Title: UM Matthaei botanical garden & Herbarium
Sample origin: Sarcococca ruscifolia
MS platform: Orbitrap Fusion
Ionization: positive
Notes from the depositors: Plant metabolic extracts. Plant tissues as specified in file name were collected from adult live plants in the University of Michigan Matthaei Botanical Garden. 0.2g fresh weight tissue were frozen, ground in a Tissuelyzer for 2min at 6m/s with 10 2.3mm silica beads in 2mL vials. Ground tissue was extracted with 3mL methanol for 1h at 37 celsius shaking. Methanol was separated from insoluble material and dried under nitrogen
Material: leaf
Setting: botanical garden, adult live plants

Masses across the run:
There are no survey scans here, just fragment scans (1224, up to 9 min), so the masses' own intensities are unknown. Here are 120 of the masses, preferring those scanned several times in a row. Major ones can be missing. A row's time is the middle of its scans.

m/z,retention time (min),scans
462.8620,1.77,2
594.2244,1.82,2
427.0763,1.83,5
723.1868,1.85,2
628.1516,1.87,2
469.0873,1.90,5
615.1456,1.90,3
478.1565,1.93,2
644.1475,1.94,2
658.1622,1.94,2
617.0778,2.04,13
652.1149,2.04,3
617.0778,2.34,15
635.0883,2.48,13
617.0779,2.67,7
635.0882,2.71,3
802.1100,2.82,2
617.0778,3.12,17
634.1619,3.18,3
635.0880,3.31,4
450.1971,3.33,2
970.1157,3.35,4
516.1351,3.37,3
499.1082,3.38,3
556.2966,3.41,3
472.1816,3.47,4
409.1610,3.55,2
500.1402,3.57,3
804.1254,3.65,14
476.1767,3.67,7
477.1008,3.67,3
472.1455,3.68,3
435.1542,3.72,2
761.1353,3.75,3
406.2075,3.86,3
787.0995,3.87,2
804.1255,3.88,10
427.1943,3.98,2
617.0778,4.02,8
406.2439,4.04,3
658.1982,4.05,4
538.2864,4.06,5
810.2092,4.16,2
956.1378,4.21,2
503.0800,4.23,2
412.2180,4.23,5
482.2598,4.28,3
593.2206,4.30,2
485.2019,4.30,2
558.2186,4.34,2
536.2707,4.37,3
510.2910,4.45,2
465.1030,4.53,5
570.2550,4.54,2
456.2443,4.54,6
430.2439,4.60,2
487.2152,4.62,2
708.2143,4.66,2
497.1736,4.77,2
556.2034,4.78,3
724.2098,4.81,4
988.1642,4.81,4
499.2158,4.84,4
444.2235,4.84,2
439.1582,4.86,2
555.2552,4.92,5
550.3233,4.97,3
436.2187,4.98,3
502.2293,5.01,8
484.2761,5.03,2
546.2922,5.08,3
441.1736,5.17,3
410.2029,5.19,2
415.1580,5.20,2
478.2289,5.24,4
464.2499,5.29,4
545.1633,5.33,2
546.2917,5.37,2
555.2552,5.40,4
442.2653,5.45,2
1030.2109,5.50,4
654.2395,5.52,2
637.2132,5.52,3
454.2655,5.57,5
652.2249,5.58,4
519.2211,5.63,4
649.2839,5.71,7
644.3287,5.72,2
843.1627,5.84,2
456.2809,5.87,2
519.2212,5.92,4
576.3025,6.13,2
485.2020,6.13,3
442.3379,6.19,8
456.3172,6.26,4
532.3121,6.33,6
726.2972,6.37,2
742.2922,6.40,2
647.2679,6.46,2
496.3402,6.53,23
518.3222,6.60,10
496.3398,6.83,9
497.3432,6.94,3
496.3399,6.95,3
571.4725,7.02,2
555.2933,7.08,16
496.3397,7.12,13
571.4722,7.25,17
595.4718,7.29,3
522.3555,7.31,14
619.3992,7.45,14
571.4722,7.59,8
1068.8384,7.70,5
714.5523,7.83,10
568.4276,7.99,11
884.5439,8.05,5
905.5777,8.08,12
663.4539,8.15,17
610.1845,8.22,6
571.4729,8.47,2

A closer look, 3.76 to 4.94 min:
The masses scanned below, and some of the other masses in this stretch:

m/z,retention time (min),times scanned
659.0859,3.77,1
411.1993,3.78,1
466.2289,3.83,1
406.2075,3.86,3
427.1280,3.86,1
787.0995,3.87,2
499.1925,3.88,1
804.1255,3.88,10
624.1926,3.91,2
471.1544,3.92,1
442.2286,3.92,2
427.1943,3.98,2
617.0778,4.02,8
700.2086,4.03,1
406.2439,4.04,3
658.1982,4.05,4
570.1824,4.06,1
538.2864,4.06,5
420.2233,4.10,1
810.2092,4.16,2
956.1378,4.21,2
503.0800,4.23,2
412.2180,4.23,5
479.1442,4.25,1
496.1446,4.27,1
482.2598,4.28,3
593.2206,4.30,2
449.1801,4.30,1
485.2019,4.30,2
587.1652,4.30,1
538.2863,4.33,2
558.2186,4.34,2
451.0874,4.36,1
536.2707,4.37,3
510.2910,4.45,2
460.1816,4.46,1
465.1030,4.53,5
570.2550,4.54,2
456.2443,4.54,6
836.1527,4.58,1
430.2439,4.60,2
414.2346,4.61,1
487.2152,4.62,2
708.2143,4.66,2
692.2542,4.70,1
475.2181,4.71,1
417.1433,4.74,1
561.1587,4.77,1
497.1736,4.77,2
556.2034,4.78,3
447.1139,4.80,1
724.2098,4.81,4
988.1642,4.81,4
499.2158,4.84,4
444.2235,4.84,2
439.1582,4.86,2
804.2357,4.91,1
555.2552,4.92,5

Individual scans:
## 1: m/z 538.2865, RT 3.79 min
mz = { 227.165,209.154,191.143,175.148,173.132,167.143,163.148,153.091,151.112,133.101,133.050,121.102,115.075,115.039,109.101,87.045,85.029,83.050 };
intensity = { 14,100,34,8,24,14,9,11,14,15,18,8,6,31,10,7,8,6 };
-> Ion C24H44NO12+, likely [M+NH4]+ of C24H40O12; structure open. (p = 0.97).
Fragment ions: m/z 227.165 C13H23O3+; m/z 209.154 C13H21O2+; m/z 191.143 C13H19O+; m/z 175.148 C13H19+; m/z 173.132 C13H17+; m/z 167.143 C11H19O+; m/z 163.148 C12H19+; m/z 153.091 C9H13O2+; m/z 151.112 C10H15O+; m/z 133.101 C10H13+; m/z 133.050 C5H9O4+; m/z 121.102 C9H13+; m/z 115.075 C6H11O2+; m/z 115.039 C5H7O3+; m/z 109.101 C8H13+; m/z 87.045 C4H7O2+; m/z 85.029 C4H5O2+; m/z 83.050 C5H7O+

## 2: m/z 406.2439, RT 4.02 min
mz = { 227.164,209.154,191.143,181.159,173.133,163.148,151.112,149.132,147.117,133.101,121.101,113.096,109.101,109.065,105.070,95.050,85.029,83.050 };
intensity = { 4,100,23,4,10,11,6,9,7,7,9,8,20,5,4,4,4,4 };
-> Ion C19H36NO8+, likely [M+NH4]+ of C19H32O8; structure open. (p = 0.93).
Fragment ions: m/z 209.154 C13H21O2+; m/z 191.143 C13H19O+; m/z 181.159 C12H21O+; m/z 173.133 C13H17+; m/z 163.148 C12H19+; m/z 151.112 C10H15O+; m/z 149.132 C11H17+; m/z 147.117 C11H15+; m/z 133.101 C10H13+; m/z 121.101 C9H13+; m/z 113.096 C7H13O+; m/z 109.101 C8H13+; m/z 109.065 C7H9O+; m/z 95.050 C6H7O+; m/z 85.029 C4H5O2+

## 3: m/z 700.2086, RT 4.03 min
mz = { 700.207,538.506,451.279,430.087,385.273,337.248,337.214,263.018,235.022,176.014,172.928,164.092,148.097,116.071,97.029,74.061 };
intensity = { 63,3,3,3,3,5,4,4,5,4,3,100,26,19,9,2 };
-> Ion formula C30H38NO18+; adduct and structure open. This ion alone may not settle the call. (p = 0.91).
Fragment ions: m/z 700.207 C30H38NO18+ (precursor); m/z 164.092 C6H14NO4+; m/z 97.029 C5H5O2+

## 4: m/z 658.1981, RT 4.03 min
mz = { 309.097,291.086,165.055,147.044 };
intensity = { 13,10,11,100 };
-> Ion C28H36NO17+, likely [M+NH4]+ of C28H32O17; structure open. (p = 0.98).
Fragment ions: m/z 309.097 C15H17O7+; m/z 291.086 C15H15O6+; m/z 165.055 C9H9O3+; m/z 147.044 C9H7O2+

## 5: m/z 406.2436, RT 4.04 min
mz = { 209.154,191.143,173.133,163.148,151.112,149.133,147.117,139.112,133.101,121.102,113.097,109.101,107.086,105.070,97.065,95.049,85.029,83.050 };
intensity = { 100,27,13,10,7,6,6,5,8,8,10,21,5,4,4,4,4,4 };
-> Ion C19H36NO8+, likely [M+NH4]+ of C19H32O8; structure open. (p = 0.93).
Fragment ions: m/z 209.154 C13H21O2+; m/z 191.143 C13H19O+; m/z 173.133 C13H17+; m/z 163.148 C12H19+; m/z 151.112 C10H15O+; m/z 149.133 C11H17+; m/z 147.117 C11H15+; m/z 139.112 C9H15O+; m/z 133.101 C10H13+; m/z 121.102 C9H13+; m/z 113.097 C7H13O+; m/z 109.101 C8H13+; m/z 107.086 C8H11+; m/z 105.070 C8H9+; m/z 97.065 C6H9O+; m/z 95.049 C6H7O+

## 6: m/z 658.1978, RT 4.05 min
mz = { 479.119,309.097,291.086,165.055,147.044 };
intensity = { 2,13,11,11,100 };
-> Ion C28H36NO17+, likely [M+NH4]+ of C28H32O17; structure open. (p = 0.98).
Fragment ions: m/z 309.097 C15H17O7+; m/z 291.086 C15H15O6+; m/z 165.055 C9H9O3+; m/z 147.044 C9H7O2+

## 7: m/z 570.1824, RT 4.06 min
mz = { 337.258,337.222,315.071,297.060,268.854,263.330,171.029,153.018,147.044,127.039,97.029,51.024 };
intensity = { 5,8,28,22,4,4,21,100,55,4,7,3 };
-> Ion C25H32NO14+, likely [M+NH4]+ of C25H28O14; structure open. (p = 0.93).
Fragment ions: m/z 315.071 C13H15O9+; m/z 297.060 C13H13O8+; m/z 171.029 C7H7O5+; m/z 153.018 C7H5O4+; m/z 147.044 C9H7O2+; m/z 97.029 C5H5O2+

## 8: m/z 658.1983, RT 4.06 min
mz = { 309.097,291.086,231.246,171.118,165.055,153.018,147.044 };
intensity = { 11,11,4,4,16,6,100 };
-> Ion C28H36NO17+, likely [M+NH4]+ of C28H32O17; structure open. (p = 0.98).
Fragment ions: m/z 309.097 C15H17O7+; m/z 291.086 C15H15O6+; m/z 171.118 C13H15+; m/z 165.055 C9H9O3+; m/z 153.018 C7H5O4+; m/z 147.044 C9H7O2+

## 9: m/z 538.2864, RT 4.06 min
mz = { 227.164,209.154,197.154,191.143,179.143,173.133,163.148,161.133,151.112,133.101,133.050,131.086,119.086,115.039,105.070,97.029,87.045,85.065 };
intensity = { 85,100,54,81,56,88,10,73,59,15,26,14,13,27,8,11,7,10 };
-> Ion C24H44NO12+, likely [M+NH4]+ of C24H40O12; structure open. (p = 0.99).
Fragment ions: m/z 227.164 C13H23O3+; m/z 209.154 C13H21O2+; m/z 197.154 C12H21O2+; m/z 191.143 C13H19O+; m/z 179.143 C12H19O+; m/z 173.133 C13H17+; m/z 163.148 C12H19+; m/z 161.133 C12H17+; m/z 151.112 C10H15O+; m/z 133.101 C10H13+; m/z 133.050 C5H9O4+; m/z 131.086 C10H11+; m/z 119.086 C9H11+; m/z 115.039 C5H7O3+; m/z 105.070 C8H9+; m/z 97.029 C5H5O2+; m/z 87.045 C4H7O2+; m/z 85.065 C5H9O+

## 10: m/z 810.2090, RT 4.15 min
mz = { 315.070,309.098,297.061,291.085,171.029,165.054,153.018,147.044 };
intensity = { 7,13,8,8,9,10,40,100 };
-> Ion C35H40NO21+, likely [M+NH4]+ of C35H36O21; structure open. (p = 0.95). Class: Tannins.
Fragment ions: m/z 309.098 C15H17O7+; m/z 297.061 C13H13O8+; m/z 171.029 C7H7O5+; m/z 165.054 C9H9O3+; m/z 153.018 C7H5O4+; m/z 147.044 C9H7O2+

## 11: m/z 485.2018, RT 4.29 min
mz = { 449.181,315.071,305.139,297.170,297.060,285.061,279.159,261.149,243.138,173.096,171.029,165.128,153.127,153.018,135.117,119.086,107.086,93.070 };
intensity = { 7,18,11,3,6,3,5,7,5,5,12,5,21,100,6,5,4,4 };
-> Ion formula C23H33O11+; adduct and structure open. (p = 1.00).
Fragment ions: m/z 449.181 C23H29O9+; m/z 315.071 C13H15O9+; m/z 305.139 C17H21O5+; m/z 297.060 C13H13O8+; m/z 279.159 C16H23O4+; m/z 261.149 C16H21O3+; m/z 243.138 C16H19O2+; m/z 173.096 C12H13O+; m/z 171.029 C7H7O5+; m/z 165.128 C11H17O+; m/z 153.127 C10H17O+; m/z 153.018 C7H5O4+; m/z 135.117 C10H15+; m/z 119.086 C9H11+; m/z 93.070 C7H9+

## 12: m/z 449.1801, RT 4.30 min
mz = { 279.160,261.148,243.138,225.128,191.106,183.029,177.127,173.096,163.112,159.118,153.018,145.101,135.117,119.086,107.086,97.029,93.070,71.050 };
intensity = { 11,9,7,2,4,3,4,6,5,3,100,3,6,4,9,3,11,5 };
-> Ion formula probably C23H29O9+. (p = 0.76).
Fragment ions: m/z 279.160 C16H23O4+; m/z 261.148 C16H21O3+; m/z 243.138 C16H19O2+; m/z 191.106 C12H15O2+; m/z 177.127 C12H17O+; m/z 173.096 C12H13O+; m/z 163.112 C11H15O+; m/z 153.018 C7H5O4+; m/z 135.117 C10H15+; m/z 119.086 C9H11+; m/z 107.086 C8H11+; m/z 93.070 C7H9+; m/z 71.050 C4H7O+

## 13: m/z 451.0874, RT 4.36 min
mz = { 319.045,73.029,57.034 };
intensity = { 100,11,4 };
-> Ion formula C20H19O12+; adduct and structure open. (p = 0.90).
Fragment ions: m/z 319.045 C15H11O8+; m/z 73.029 C3H5O2+

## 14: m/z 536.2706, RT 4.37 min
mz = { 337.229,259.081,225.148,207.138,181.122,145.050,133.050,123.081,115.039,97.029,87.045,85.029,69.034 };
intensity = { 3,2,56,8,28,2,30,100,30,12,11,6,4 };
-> Ion C24H42NO12+, likely [M+NH4]+ of C24H38O12; structure open. (p = 0.97).
Fragment ions: m/z 225.148 C13H21O3+; m/z 207.138 C13H19O2+; m/z 181.122 C11H17O2+; m/z 133.050 C5H9O4+; m/z 123.081 C8H11O+; m/z 115.039 C5H7O3+; m/z 97.029 C5H5O2+; m/z 87.045 C4H7O2+; m/z 85.029 C4H5O2+

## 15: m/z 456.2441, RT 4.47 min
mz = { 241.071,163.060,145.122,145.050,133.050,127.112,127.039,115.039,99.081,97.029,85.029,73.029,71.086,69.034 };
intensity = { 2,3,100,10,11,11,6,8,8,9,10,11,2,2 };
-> Ion C19H38NO11+, likely [M+NH4]+ of C19H34O11; structure open. (p = 0.97).
Fragment ions: m/z 145.122 C8H17O2+; m/z 145.050 C6H9O4+; m/z 133.050 C5H9O4+; m/z 127.112 C8H15O+; m/z 127.039 C6H7O3+; m/z 115.039 C5H7O3+; m/z 99.081 C6H11O+; m/z 97.029 C5H5O2+; m/z 85.029 C4H5O2+; m/z 73.029 C3H5O2+

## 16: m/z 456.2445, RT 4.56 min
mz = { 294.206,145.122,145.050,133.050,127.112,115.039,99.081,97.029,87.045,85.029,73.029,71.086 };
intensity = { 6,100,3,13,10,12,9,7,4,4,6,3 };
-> Ion C19H38NO11+, likely [M+NH4]+ of C19H34O11; structure open. (p = 0.99).
Possible structures for C19H34O11 [M+NH4]+ (probability): CCCCCC(=O)CCOC1OC(COC2OCC(O)(CO)C2O)C(O)C(O)C1O (in silico) 0.09; CCCCCC(=O)CCOC1OC(CO)C(O)C(O)C1OC1OCC(O)(CO)C1O (in silico) 0.03; something else 0.88
Fragment ions: m/z 294.206 C17H28NO3+; m/z 145.122 C8H17O2+; m/z 133.050 C5H9O4+; m/z 127.112 C8H15O+; m/z 115.039 C5H7O3+; m/z 99.081 C6H11O+; m/z 97.029 C5H5O2+; m/z 85.029 C4H5O2+; m/z 73.029 C3H5O2+

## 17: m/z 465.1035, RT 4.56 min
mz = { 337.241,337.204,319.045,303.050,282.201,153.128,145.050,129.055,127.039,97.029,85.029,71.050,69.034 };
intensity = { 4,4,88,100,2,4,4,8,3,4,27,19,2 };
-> Ion formula C21H21O12+; adduct and structure open. (p = 1.00).
Fragment ions: m/z 319.045 C15H11O8+; m/z 303.050 C15H11O7+; m/z 129.055 C6H9O3+; m/z 85.029 C4H5O2+; m/z 71.050 C4H7O+

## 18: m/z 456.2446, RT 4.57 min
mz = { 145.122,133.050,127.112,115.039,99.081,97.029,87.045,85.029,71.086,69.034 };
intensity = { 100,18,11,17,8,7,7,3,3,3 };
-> Ion C19H38NO11+, likely [M+NH4]+ of C19H34O11; structure open. (p = 0.99).
Possible structures for C19H34O11 [M+NH4]+ (probability): CCCCCC(=O)CCOC1OC(COC2OCC(O)(CO)C2O)C(O)C(O)C1O (in silico) 0.09; CCCCCC(=O)CCOC1OC(CO)C(O)C(O)C1OC1OCC(O)(CO)C1O (in silico) 0.03; something else 0.88
Fragment ions: m/z 145.122 C8H17O2+; m/z 133.050 C5H9O4+; m/z 127.112 C8H15O+; m/z 115.039 C5H7O3+; m/z 99.081 C6H11O+; m/z 97.029 C5H5O2+; m/z 87.045 C4H7O2+

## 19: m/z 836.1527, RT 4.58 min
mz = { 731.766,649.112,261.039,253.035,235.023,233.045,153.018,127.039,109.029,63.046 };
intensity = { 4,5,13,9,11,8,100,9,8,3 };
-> Ion C35H34NO23+, likely [M+NH4]+ of C35H30O23; structure open. (p = 0.97).
Fragment ions: m/z 261.039 C13H9O6+; m/z 253.035 C11H9O7+; m/z 235.023 C11H7O6+; m/z 233.045 C12H9O5+; m/z 153.018 C7H5O4+; m/z 127.039 C6H7O3+; m/z 109.029 C6H5O2+

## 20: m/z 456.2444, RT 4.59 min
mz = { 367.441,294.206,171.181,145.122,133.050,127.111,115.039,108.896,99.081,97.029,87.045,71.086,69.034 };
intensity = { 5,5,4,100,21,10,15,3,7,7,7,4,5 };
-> Ion C19H38NO11+, likely [M+NH4]+ of C19H34O11; structure open. (p = 0.98).
Possible structures for C19H34O11 [M+NH4]+ (probability): CCCCCC(=O)CCOC1OC(COC2OCC(O)(CO)C2O)C(O)C(O)C1O (in silico) 0.09; CCCCCC(=O)CCOC1OC(CO)C(O)C(O)C1OC1OCC(O)(CO)C1O (in silico) 0.03; something else 0.88
Fragment ions: m/z 294.206 C17H28NO3+; m/z 145.122 C8H17O2+; m/z 133.050 C5H9O4+; m/z 127.111 C8H15O+; m/z 115.039 C5H7O3+; m/z 99.081 C6H11O+; m/z 97.029 C5H5O2+; m/z 87.045 C4H7O2+; m/z 69.034 C4H5O+

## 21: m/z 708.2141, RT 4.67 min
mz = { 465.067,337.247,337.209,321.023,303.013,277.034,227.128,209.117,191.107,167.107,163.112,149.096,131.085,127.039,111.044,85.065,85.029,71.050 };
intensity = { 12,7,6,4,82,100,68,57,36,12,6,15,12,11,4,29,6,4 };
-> Ion formula C32H38NO17+; adduct and structure open. A better scan would help confirm this. (p = 0.92).
Fragment ions: m/z 465.067 C20H17O13+; m/z 277.034 C13H9O7+; m/z 227.128 C12H19O4+; m/z 209.117 C12H17O3+; m/z 191.107 C12H15O2+; m/z 167.107 C10H15O2+; m/z 163.112 C11H15O+; m/z 149.096 C10H13O+; m/z 131.085 C10H11+; m/z 127.039 C6H7O3+; m/z 111.044 C6H7O2+; m/z 85.065 C5H9O+; m/z 85.029 C4H5O2+; m/z 71.050 C4H7O+

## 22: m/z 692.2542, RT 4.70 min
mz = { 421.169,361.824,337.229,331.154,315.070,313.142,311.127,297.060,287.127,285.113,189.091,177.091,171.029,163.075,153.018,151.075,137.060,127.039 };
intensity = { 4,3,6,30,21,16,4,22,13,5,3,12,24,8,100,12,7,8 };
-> Ion C33H42NO15+, likely [M+NH4]+ of C33H38O15; structure open. (p = 0.99). Class: 2-arylbenzofuran flavonoids.
Fragment ions: m/z 331.154 C19H23O5+; m/z 315.070 C13H15O9+; m/z 311.127 C19H19O4+; m/z 297.060 C13H13O8+; m/z 287.127 C17H19O4+; m/z 285.113 C17H17O4+; m/z 177.091 C11H13O2+; m/z 171.029 C7H7O5+; m/z 163.075 C10H11O2+; m/z 153.018 C7H5O4+; m/z 151.075 C9H11O2+; m/z 137.060 C8H9O2+; m/z 127.039 C6H7O3+

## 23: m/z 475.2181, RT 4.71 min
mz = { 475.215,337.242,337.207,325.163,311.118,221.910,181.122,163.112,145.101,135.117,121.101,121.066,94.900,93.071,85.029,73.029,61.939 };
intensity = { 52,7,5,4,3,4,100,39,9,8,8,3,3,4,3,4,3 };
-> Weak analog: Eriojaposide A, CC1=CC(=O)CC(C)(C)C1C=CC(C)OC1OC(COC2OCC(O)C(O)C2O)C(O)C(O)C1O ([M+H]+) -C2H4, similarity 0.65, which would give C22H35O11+. Small ions: 163.112 C11H15O+, 145.101 C11H13+, 135.117 C10H15+, 121.101 C9H13+.

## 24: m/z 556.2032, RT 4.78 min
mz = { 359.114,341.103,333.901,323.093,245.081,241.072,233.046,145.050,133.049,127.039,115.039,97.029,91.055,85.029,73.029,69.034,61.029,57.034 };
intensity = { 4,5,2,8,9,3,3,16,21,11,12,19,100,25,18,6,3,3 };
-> Ion C25H34NO13+, likely [M+NH4]+ of C25H30O13; structure open. (p = 0.99).
Possible structures for C25H30O13 [M+NH4]+ (probability): O=C(OCc1ccccc1)c1cc(O)ccc1OC1OC(COC2OCC(O)C(O)C2O)C(O)C(O)C1O (in silico) 0.08; O=C(OCc1ccccc1)c1c(O)cccc1OC1OC(COC2OCC(O)C(O)C2O)C(O)C(O)C1O (in silico) 0.05; O=C(OCc1ccccc1)c1ccc(OC2OC(COC3OCC(O)C(O)C3O)C(O)C(O)C2O)cc1O 0.04; something else 0.83
Fragment ions: m/z 245.081 C14H13O4+; m/z 145.050 C6H9O4+; m/z 133.049 C5H9O4+; m/z 127.039 C6H7O3+; m/z 115.039 C5H7O3+; m/z 97.029 C5H5O2+; m/z 91.055 C7H7+; m/z 85.029 C4H5O2+; m/z 73.029 C3H5O2+; m/z 69.034 C4H5O+

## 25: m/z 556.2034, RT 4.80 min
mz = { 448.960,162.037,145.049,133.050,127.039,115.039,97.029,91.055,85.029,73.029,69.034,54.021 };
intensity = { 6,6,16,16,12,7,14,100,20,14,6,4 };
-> Ion C25H34NO13+, likely [M+NH4]+ of C25H30O13; structure open. (p = 0.99).
Possible structures for C25H30O13 [M+NH4]+ (probability): O=C(OCc1ccccc1)c1cc(O)ccc1OC1OC(COC2OCC(O)C(O)C2O)C(O)C(O)C1O (in silico) 0.08; O=C(OCc1ccccc1)c1c(O)cccc1OC1OC(COC2OCC(O)C(O)C2O)C(O)C(O)C1O (in silico) 0.05; O=C(OCc1ccccc1)c1ccc(OC2OC(COC3OCC(O)C(O)C3O)C(O)C(O)C2O)cc1O 0.04; something else 0.83
Fragment ions: m/z 145.049 C6H9O4+; m/z 133.050 C5H9O4+; m/z 127.039 C6H7O3+; m/z 115.039 C5H7O3+; m/z 97.029 C5H5O2+; m/z 91.055 C7H7+; m/z 85.029 C4H5O2+; m/z 73.029 C3H5O2+; m/z 69.034 C4H5O+

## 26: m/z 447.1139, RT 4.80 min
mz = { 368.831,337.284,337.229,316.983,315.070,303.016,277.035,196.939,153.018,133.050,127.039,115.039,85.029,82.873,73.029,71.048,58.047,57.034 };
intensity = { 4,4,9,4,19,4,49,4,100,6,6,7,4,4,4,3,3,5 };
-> Ion formula probably C18H23O13+. (p = 0.55).
Fragment ions: m/z 153.018 C7H5O4+; m/z 133.050 C5H9O4+; m/z 127.039 C6H7O3+; m/z 115.039 C5H7O3+; m/z 73.029 C3H5O2+; m/z 57.034 C3H5O+

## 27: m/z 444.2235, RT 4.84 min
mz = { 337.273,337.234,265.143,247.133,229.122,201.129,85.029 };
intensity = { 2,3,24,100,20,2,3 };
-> Ion C21H34NO9+, likely [M+NH4]+ of C21H30O9; structure open. (p = 1.00).
Fragment ions: m/z 265.143 C15H21O4+; m/z 247.133 C15H19O3+; m/z 229.122 C15H17O2+

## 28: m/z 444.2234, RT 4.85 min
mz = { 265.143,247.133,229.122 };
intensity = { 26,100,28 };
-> Ion C21H34NO9+, likely [M+NH4]+ of C21H30O9; structure open. (p = 1.00).
Fragment ions: m/z 265.143 C15H21O4+; m/z 247.133 C15H19O3+; m/z 229.122 C15H17O2+

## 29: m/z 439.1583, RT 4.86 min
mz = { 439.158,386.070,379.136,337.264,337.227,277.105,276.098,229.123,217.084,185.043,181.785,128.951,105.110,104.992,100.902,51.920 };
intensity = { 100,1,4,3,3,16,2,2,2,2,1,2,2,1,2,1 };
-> Ion formula probably C19H28NaO10+. (p = 0.74).
Fragment ions: m/z 439.158 C19H28NaO10+ (precursor); m/z 379.136 C17H24NaO8+; m/z 277.105 C13H18NaO5+; m/z 276.098 C13H17NaO5+•; m/z 229.123 C15H17O2+; m/z 217.084 C11H14NaO3+; m/z 185.043 C6H10NaO5+

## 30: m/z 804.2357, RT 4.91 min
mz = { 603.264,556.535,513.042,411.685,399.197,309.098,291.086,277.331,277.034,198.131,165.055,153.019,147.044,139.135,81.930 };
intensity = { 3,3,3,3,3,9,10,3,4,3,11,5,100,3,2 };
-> Ion formula probably C37H42NO19+. (p = 0.84).
Fragment ions: m/z 309.098 C15H17O7+; m/z 291.086 C15H15O6+; m/z 277.034 C13H9O7+; m/z 165.055 C9H9O3+; m/z 153.019 C7H5O4+; m/z 147.044 C9H7O2+

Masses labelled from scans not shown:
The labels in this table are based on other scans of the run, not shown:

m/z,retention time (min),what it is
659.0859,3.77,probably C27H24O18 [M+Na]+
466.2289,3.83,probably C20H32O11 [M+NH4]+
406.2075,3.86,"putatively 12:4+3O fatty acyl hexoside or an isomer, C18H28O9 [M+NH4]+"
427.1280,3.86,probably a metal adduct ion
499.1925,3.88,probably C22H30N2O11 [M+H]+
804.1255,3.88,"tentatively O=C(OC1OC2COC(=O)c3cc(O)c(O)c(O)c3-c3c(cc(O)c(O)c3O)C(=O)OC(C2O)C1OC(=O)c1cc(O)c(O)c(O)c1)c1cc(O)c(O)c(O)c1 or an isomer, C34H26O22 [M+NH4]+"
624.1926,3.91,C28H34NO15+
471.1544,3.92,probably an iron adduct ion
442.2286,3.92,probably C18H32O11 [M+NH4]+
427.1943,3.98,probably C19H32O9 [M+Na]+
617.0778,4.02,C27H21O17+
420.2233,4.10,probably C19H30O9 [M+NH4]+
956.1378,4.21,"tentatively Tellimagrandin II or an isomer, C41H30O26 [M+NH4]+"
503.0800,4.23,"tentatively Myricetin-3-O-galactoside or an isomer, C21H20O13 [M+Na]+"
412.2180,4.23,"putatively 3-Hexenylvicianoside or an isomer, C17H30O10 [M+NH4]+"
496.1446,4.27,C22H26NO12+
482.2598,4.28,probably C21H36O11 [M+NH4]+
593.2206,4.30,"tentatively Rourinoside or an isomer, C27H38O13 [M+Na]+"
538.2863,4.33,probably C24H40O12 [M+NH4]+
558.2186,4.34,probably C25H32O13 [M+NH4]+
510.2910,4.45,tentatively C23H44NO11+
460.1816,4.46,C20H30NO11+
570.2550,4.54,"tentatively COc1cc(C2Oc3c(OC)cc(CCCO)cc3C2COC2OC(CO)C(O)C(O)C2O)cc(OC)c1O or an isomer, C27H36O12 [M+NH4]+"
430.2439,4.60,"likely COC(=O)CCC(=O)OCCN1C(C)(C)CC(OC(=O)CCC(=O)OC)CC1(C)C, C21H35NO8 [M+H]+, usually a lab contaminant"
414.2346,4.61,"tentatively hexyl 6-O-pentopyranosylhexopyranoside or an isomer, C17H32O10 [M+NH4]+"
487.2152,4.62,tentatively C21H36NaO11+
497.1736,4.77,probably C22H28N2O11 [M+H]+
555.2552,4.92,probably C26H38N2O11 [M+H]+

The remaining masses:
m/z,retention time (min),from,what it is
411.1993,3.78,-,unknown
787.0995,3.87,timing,probably [M+H]+ of the molecule that gives 804.1255 (C34H26O22)
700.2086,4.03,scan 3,probably C30H38NO18+
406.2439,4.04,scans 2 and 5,probably C19H32O8 [M+NH4]+
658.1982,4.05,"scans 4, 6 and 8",probably C28H32O17 [M+NH4]+
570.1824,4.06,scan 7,probably C25H28O14 [M+NH4]+
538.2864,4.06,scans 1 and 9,probably C24H40O12 [M+NH4]+
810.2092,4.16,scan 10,probably C35H36O21 [M+NH4]+
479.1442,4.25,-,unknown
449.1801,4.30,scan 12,tentatively C23H29O9+
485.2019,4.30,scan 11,C23H33O11+
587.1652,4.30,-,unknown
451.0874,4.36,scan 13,C20H19O12+
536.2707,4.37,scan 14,probably C24H38O12 [M+NH4]+
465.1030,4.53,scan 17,C21H21O12+
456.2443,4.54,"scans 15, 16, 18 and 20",probably C19H34O11 [M+NH4]+
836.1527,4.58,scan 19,probably C35H30O23 [M+NH4]+
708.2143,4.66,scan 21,probably C32H38NO17+
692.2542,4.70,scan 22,probably C33H38O15 [M+NH4]+
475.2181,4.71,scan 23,unknown
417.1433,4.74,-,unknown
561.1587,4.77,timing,probably [M+Na]+ of the molecule that gives 556.2034 (C25H30O13)
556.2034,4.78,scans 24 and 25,probably C25H30O13 [M+NH4]+
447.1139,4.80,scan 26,tentatively C18H23O13+
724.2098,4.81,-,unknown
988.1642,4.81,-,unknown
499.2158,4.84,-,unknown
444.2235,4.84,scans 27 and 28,probably C21H30O9 [M+NH4]+
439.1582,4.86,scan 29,tentatively C19H28NaO10+
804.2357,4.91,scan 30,tentatively C37H42NO19+

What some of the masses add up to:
- At 3.88 min, 2 masses probably come from one molecule, tentatively O=C(OC1OC2COC(=O)c3cc(O)c(O)c(O)c3-c3c(cc(O)c(O)c3O)C(=O)OC(C2O)C1OC(=O)c1cc(O)c(O)c(O)c1)c1cc(O)c(O)c(O)c1 or an isomer (C34H26O22): 804.1255 [M+NH4]+ and 787.0995 [M+H]+.
- At 4.78 min, 2 masses probably come from one molecule, C25H30O13: 556.2034 [M+NH4]+ and 561.1587 [M+Na]+.